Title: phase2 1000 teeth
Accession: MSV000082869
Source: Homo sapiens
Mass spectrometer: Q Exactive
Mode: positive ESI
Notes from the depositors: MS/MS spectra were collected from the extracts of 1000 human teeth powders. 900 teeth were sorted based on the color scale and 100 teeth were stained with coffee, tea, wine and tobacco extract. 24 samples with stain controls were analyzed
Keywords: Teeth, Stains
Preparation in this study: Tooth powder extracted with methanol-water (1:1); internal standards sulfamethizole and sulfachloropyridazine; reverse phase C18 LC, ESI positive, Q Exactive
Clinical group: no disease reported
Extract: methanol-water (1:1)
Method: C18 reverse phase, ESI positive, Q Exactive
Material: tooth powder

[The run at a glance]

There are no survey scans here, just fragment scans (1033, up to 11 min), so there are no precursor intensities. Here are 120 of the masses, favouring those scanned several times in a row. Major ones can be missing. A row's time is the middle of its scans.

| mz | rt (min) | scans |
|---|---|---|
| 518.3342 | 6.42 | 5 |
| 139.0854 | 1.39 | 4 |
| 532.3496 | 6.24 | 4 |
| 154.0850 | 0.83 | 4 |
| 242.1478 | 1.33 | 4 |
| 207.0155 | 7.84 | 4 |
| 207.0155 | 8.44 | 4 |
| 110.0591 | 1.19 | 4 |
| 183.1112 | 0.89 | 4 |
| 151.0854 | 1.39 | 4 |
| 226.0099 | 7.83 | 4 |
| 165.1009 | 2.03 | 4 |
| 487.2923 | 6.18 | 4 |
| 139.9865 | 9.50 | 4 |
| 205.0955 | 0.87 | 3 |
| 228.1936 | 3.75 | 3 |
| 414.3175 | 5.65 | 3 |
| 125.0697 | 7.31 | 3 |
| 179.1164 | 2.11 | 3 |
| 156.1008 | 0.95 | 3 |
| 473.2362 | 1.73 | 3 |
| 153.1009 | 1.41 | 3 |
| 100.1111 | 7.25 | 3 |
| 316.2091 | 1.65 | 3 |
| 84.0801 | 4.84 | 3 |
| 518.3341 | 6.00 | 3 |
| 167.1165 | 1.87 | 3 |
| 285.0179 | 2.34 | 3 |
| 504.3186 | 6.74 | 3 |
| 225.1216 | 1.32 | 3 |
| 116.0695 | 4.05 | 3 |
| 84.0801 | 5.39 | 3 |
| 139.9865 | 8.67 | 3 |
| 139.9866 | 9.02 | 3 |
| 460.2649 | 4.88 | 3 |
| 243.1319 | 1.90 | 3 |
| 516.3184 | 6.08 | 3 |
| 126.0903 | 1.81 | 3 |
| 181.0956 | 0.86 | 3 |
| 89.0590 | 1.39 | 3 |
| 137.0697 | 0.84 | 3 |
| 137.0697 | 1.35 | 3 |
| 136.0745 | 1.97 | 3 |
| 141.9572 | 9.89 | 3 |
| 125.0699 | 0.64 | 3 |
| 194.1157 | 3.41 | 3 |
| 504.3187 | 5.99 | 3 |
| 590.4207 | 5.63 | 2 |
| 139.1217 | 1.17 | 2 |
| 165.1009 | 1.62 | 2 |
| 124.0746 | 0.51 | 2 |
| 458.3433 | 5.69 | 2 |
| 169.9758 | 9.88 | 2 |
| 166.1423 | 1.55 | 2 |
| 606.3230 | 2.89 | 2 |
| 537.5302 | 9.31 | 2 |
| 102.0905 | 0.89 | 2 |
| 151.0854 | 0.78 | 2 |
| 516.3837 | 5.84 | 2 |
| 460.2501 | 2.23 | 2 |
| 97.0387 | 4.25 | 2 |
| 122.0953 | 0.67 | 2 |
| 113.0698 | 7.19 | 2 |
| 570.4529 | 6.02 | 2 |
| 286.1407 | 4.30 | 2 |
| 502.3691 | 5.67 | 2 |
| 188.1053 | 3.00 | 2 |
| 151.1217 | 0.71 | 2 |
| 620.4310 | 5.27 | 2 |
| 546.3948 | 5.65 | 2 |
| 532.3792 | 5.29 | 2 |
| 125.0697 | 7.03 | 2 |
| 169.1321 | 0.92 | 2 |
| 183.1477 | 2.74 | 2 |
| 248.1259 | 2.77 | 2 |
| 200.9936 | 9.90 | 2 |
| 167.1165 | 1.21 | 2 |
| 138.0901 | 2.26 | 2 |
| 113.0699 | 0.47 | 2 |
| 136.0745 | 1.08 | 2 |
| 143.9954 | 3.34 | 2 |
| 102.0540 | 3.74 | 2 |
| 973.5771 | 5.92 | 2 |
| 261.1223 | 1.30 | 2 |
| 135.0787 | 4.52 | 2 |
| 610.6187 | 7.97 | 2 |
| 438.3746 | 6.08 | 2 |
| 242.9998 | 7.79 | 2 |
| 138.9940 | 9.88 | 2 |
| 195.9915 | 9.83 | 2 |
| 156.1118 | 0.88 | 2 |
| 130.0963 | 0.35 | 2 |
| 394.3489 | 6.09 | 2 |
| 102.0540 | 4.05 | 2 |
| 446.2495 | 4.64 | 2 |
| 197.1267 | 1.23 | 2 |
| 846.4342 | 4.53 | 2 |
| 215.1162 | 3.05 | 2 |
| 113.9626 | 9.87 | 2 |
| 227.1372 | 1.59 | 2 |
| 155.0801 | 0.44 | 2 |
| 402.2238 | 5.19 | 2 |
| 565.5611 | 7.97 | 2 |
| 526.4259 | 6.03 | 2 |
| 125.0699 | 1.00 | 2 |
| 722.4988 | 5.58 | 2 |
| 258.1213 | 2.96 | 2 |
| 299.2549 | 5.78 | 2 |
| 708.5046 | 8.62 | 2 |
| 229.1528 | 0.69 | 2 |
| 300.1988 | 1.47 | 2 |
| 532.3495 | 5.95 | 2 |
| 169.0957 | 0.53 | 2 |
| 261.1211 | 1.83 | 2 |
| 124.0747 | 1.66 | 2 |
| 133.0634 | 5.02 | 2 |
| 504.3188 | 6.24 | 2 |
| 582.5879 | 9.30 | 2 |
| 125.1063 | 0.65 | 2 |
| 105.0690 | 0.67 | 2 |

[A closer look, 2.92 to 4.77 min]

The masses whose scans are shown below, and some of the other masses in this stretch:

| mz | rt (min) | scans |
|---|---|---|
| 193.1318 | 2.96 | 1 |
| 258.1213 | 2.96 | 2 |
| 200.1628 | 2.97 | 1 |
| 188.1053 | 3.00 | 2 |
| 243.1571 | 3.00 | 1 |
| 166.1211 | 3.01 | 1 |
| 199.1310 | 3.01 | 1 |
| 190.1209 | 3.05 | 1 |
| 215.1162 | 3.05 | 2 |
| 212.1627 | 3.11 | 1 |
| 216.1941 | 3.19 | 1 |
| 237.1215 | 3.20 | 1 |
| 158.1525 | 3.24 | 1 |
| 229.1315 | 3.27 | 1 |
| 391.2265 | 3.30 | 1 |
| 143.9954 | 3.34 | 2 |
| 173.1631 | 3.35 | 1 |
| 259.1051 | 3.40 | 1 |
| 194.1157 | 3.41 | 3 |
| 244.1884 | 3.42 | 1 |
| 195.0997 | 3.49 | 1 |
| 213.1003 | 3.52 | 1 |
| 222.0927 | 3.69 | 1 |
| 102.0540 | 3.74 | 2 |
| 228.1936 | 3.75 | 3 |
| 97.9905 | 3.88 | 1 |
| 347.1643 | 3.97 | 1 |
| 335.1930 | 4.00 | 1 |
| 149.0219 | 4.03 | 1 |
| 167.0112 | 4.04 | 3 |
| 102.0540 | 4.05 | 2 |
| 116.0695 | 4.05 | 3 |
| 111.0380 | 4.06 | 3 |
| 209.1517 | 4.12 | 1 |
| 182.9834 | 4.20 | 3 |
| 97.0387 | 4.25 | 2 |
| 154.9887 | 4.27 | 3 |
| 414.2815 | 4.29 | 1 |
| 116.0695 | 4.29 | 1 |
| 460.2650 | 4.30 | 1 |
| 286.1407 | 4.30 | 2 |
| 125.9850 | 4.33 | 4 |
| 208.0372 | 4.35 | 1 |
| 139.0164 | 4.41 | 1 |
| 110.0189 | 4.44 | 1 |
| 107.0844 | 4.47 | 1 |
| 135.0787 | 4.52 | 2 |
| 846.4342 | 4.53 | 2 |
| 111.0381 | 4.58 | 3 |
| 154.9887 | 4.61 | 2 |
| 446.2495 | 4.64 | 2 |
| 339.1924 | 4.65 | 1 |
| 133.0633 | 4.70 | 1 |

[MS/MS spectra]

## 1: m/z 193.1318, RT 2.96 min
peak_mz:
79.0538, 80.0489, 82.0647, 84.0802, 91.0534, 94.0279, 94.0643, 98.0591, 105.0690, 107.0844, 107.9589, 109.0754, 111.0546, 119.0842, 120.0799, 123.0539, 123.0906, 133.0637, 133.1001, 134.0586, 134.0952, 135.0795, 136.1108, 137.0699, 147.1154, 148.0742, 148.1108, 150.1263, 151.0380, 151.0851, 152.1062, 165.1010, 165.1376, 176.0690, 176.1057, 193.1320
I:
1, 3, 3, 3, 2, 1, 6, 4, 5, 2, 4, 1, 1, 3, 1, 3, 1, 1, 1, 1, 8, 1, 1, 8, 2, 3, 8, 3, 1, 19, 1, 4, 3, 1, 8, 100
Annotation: Composition C11H17N2O+; not identified further.
Peak formulas, by exact mass: 79.0538 C6H7+ | 80.0489 C5H6N+ | 82.0647 C5H8N+ | 84.0802 C5H10N+ | 91.0534 C7H7+ | 94.0279 C5H4NO+ (loss of C6H13N) | 94.0643 C6H8N+ (loss of C5H9NO) | 98.0591 C5H8NO+ (loss of C6H9N) | 105.0690 C8H9+ (loss of C3H8N2O) | 107.0844 C8H11+ (loss of C3H6N2O) | 109.0754 C6H9N2+ (loss of C5H8O) | 111.0546 C5H7N2O+ (loss of C6H10) | 119.0842 C9H11+ (loss of C2H6N2O) | 120.0799 C8H10N+ (loss of C3H7NO) | 123.0539 C6H7N2O+ (loss of C5H10) | 123.0906 C7H11N2+ (loss of C4H6O) | 133.0637 C9H9O+ (loss of C2H8N2) | 133.1001 C10H13+ (loss of CH4N2O) | 134.0586 C8H8NO+ (loss of C3H9N) | 134.0952 C9H12N+ (loss of C2H5NO) | 135.0795 C9H11O+ (loss of C2H6N2) | 136.1108 C9H14N+ (loss of C2H3NO) | 137.0699 C7H9N2O+ (loss of C4H8) | 148.0742 C9H10NO+ (loss of C2H7N) | 148.1108 C10H14N+ (loss of CH3NO) | 150.1263 C10H16N+ (loss of HNCO) | 151.0851 C8H11N2O+ (loss of C3H6) | 152.1062 C9H14NO+ (loss of C2H3N) | 165.1010 C9H13N2O+ (loss of C2H4) | 165.1376 C10H17N2+ (loss of CO) | 176.1057 C11H14NO+ (loss of NH3) | 193.1320 precursor

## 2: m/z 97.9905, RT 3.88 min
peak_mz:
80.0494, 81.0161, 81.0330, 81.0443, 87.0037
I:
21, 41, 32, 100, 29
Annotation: Probably not a sample metabolite as such: magnesium adduct ion, MgC2H4NS+. A better scan would help confirm this.

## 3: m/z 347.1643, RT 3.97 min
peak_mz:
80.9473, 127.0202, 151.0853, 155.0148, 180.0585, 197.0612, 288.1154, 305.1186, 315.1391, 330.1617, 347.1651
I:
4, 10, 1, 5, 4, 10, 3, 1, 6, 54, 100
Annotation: Neutral losses: CH4O to 315.1391. Tentative formulas, best first: C20H27O3S+, score 0.47.

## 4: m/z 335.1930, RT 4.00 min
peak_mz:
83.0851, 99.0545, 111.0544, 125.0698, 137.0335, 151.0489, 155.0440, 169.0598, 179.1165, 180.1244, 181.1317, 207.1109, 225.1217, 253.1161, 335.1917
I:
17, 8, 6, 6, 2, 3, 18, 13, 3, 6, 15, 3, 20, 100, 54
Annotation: Tentative formulas, best first: C18H27N2O4+, score 0.82. The first would be C18H26N2O4 as [M+H]+. Under C18H27N2O4+: fragments: 253.1161 C12H17N2O4+, 225.1217 C11H17N2O3+, 181.1317 C10H17N2O+, 169.0598 C7H9N2O3+, 155.0440 C6H7N2O3+, 125.0698 C6H9N2O+, 111.0544 C5H7N2O+, 99.0545 C4H7N2O+, 83.0851 C6H11+.

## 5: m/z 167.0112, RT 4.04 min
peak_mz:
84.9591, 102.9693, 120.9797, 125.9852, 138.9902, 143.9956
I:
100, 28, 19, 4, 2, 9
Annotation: Reads as inorganic or metal-containing ion.

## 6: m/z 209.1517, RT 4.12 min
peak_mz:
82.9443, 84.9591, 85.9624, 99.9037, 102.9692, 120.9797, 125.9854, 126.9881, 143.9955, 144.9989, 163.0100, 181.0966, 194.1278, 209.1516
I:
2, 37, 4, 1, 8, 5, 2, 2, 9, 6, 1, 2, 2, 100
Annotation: Composition C13H21O2+; not identified further. A better scan would help confirm this.

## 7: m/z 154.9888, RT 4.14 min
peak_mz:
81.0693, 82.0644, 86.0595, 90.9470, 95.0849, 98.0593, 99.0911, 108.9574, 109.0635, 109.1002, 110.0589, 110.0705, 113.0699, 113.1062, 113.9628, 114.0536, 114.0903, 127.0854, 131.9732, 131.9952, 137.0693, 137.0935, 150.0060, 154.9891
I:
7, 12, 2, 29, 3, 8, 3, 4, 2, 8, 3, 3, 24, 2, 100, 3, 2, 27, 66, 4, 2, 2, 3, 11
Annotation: Reads as inorganic or metal-containing ion.

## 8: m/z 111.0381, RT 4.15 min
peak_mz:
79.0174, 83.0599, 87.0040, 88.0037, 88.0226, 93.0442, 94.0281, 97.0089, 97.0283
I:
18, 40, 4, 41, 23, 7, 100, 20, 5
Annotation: No confident match or formula.

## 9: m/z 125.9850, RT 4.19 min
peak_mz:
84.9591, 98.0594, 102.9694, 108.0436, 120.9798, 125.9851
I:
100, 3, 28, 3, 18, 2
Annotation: Probably not a sample metabolite as such: calcium adduct ion, CaC3H4NO2+.

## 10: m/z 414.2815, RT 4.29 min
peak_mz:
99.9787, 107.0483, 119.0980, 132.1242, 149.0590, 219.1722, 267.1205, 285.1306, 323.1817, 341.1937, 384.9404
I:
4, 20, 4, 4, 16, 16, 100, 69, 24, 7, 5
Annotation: Composition C22H40NO6+; not identified further. Some main peaks are unassigned, so the spectrum may be mixed.

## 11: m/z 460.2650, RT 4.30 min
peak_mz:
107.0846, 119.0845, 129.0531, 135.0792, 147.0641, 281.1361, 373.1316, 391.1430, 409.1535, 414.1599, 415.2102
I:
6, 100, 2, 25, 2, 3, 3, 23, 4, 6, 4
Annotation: [M+Na]+ of C25H35N5O2; best candidate, uncertain: N=C(N)c1ccc(OCCCC2CCN(CCCOc3ccc(C(=N)N)cc3)CC2)cc1. A better scan would help confirm this.
Peak formulas, by exact mass: 107.0846 C8H11+ | 119.0845 C9H11+ | 135.0792 C9H11O+
Possible structures for C25H35N5O2 [M+Na]+ (probability): N=C(N)c1ccc(OCCCC2CCN(CCCOc3ccc(C(=N)N)cc3)CC2)cc1 (58%) | not listed (42%)

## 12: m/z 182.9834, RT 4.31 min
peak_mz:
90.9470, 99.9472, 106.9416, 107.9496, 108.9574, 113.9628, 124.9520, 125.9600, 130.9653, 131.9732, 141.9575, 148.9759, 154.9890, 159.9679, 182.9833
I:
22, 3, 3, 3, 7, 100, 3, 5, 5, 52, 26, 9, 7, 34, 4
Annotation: Probably not a sample metabolite as such: iron adduct ion, FeC5H7N2O2+.

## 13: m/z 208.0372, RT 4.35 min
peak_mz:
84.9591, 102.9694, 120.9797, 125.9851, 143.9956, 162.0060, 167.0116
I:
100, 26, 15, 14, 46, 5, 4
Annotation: Probably not a sample metabolite as such: calcium adduct ion, CaC7H10N3O2+.

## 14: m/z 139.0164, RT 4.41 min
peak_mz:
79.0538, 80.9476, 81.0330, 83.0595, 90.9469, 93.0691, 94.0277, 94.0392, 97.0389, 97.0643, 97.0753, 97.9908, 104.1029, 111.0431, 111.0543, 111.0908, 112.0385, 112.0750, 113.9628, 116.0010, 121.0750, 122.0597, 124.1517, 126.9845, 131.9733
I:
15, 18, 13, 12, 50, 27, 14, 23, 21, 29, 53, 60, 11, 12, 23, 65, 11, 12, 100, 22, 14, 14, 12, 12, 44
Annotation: Reads as inorganic or metal-containing ion. A better scan would help confirm this.

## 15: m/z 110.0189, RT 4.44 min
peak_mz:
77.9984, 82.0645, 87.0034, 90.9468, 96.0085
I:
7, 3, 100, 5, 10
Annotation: Reads as inorganic or metal-containing ion. A better scan would help confirm this.

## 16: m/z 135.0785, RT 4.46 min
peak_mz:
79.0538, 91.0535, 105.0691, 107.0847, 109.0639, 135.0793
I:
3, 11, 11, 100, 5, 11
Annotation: Ion C9H11O+, likely [M+H]+ of C9H10O; structure open.
Peak formulas, by exact mass: 91.0535 C7H7+ (loss of C2H4O) | 105.0691 C8H9+ (loss of CH2O) | 107.0847 C8H11+ (loss of CO) | 109.0639 C7H9O+ (loss of C2H2) | 135.0793 precursor
Possible structures for C9H10O [M+H]+ (probability): 3,4-Dimethylbenzaldehyde, Cc1ccc(C=O)cc1C (15%) | 2,4-Dimethylbenzaldehyde, Cc1ccc(C=O)c(C)c1 (7%) | 3,5-Dimethylbenzaldehyde, Cc1cc(C)cc(C=O)c1 (4%) | not listed (74%)

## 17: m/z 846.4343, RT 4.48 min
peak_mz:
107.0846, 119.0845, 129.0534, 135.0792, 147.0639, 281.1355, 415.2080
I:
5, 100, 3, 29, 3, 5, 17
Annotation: [2M+NH4]+ of C24H30O6; a weak lead is Dimethyldibenzylidene sorbitol, Cc1ccc(C2OC3COC(c4ccc(C)c(C)c4)OC3C(C(O)CO)O2)cc1C or something close to it. This ion alone may not settle the call.
Peak formulas, by exact mass: 107.0846 C8H11+ | 119.0845 C9H11+ | 135.0792 C9H11O+ | 281.1355 C15H21O5+ | 415.2080 C24H31O6+

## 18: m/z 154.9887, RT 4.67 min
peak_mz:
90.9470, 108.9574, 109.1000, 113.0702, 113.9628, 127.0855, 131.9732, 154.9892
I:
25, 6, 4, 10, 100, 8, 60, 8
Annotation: Reads as inorganic or metal-containing ion.

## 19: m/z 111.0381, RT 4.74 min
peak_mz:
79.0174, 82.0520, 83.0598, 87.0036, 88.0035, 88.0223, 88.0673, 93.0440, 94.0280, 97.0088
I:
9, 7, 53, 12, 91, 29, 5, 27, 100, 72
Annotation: No annotation.

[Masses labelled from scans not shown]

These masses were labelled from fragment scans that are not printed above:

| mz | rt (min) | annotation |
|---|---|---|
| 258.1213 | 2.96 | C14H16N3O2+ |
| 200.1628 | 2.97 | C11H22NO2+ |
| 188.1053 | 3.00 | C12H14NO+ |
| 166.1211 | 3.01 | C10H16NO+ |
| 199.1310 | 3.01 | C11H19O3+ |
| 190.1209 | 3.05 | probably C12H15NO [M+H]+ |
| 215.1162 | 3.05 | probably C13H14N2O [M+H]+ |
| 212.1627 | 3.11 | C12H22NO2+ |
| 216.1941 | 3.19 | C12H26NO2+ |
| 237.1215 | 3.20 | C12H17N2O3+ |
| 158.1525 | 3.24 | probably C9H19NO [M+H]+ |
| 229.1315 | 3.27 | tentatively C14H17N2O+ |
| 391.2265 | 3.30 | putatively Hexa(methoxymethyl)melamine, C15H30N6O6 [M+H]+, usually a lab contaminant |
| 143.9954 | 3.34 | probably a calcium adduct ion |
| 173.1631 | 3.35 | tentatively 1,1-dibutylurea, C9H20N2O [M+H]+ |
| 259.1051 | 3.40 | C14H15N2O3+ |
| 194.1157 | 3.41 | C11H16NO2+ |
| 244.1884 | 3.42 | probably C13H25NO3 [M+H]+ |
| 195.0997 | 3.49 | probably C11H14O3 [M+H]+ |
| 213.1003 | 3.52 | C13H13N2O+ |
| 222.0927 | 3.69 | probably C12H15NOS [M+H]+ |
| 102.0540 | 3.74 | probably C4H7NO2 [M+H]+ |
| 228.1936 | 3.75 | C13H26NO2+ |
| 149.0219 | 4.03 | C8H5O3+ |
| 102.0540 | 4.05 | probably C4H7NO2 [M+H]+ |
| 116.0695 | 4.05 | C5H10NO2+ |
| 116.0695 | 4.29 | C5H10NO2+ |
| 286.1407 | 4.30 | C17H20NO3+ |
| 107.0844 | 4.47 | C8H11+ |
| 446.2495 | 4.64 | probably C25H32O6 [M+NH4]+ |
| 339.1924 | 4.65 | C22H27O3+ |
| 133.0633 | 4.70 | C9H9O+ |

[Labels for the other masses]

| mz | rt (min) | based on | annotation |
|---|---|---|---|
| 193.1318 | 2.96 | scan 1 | C11H17N2O+ |
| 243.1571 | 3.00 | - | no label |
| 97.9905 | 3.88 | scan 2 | probably a magnesium adduct ion |
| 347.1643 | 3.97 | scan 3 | no label |
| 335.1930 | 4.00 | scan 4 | no label |
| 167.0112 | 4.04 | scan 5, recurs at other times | probably an inorganic or metal-containing ion (perhaps background, or a peak's tail) |
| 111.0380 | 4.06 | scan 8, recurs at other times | no label (perhaps background, or a peak's tail) |
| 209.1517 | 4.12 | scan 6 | probably C13H21O2+ |
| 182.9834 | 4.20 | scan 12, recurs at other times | probably an iron adduct ion (perhaps background, or a peak's tail) |
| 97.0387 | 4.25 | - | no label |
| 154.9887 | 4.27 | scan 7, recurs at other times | probably an inorganic or metal-containing ion (perhaps background, or a peak's tail) |
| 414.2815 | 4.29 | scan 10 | probably C22H40NO6+ (the spectrum may be mixed) |
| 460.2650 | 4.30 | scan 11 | tentatively N=C(N)c1ccc(OCCCC2CCN(CCCOc3ccc(C(=N)N)cc3)CC2)cc1, C25H35N5O2 [M+Na]+ |
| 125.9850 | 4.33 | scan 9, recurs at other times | probably a calcium adduct ion (perhaps background, or a peak's tail) |
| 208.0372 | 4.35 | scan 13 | probably a calcium adduct ion |
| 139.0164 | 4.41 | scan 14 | probably an inorganic or metal-containing ion |
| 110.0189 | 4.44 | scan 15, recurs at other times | probably an inorganic or metal-containing ion (perhaps background, or a peak's tail) |
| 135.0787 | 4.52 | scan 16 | probably C9H10O [M+H]+ |
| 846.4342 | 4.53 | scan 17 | tentatively Dimethyldibenzylidene sorbitol or an isomer, C24H30O6 [2M+NH4]+ |
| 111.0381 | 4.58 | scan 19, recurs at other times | no label (perhaps background, or a peak's tail) |
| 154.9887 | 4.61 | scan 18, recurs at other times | probably an inorganic or metal-containing ion (perhaps background, or a peak's tail) |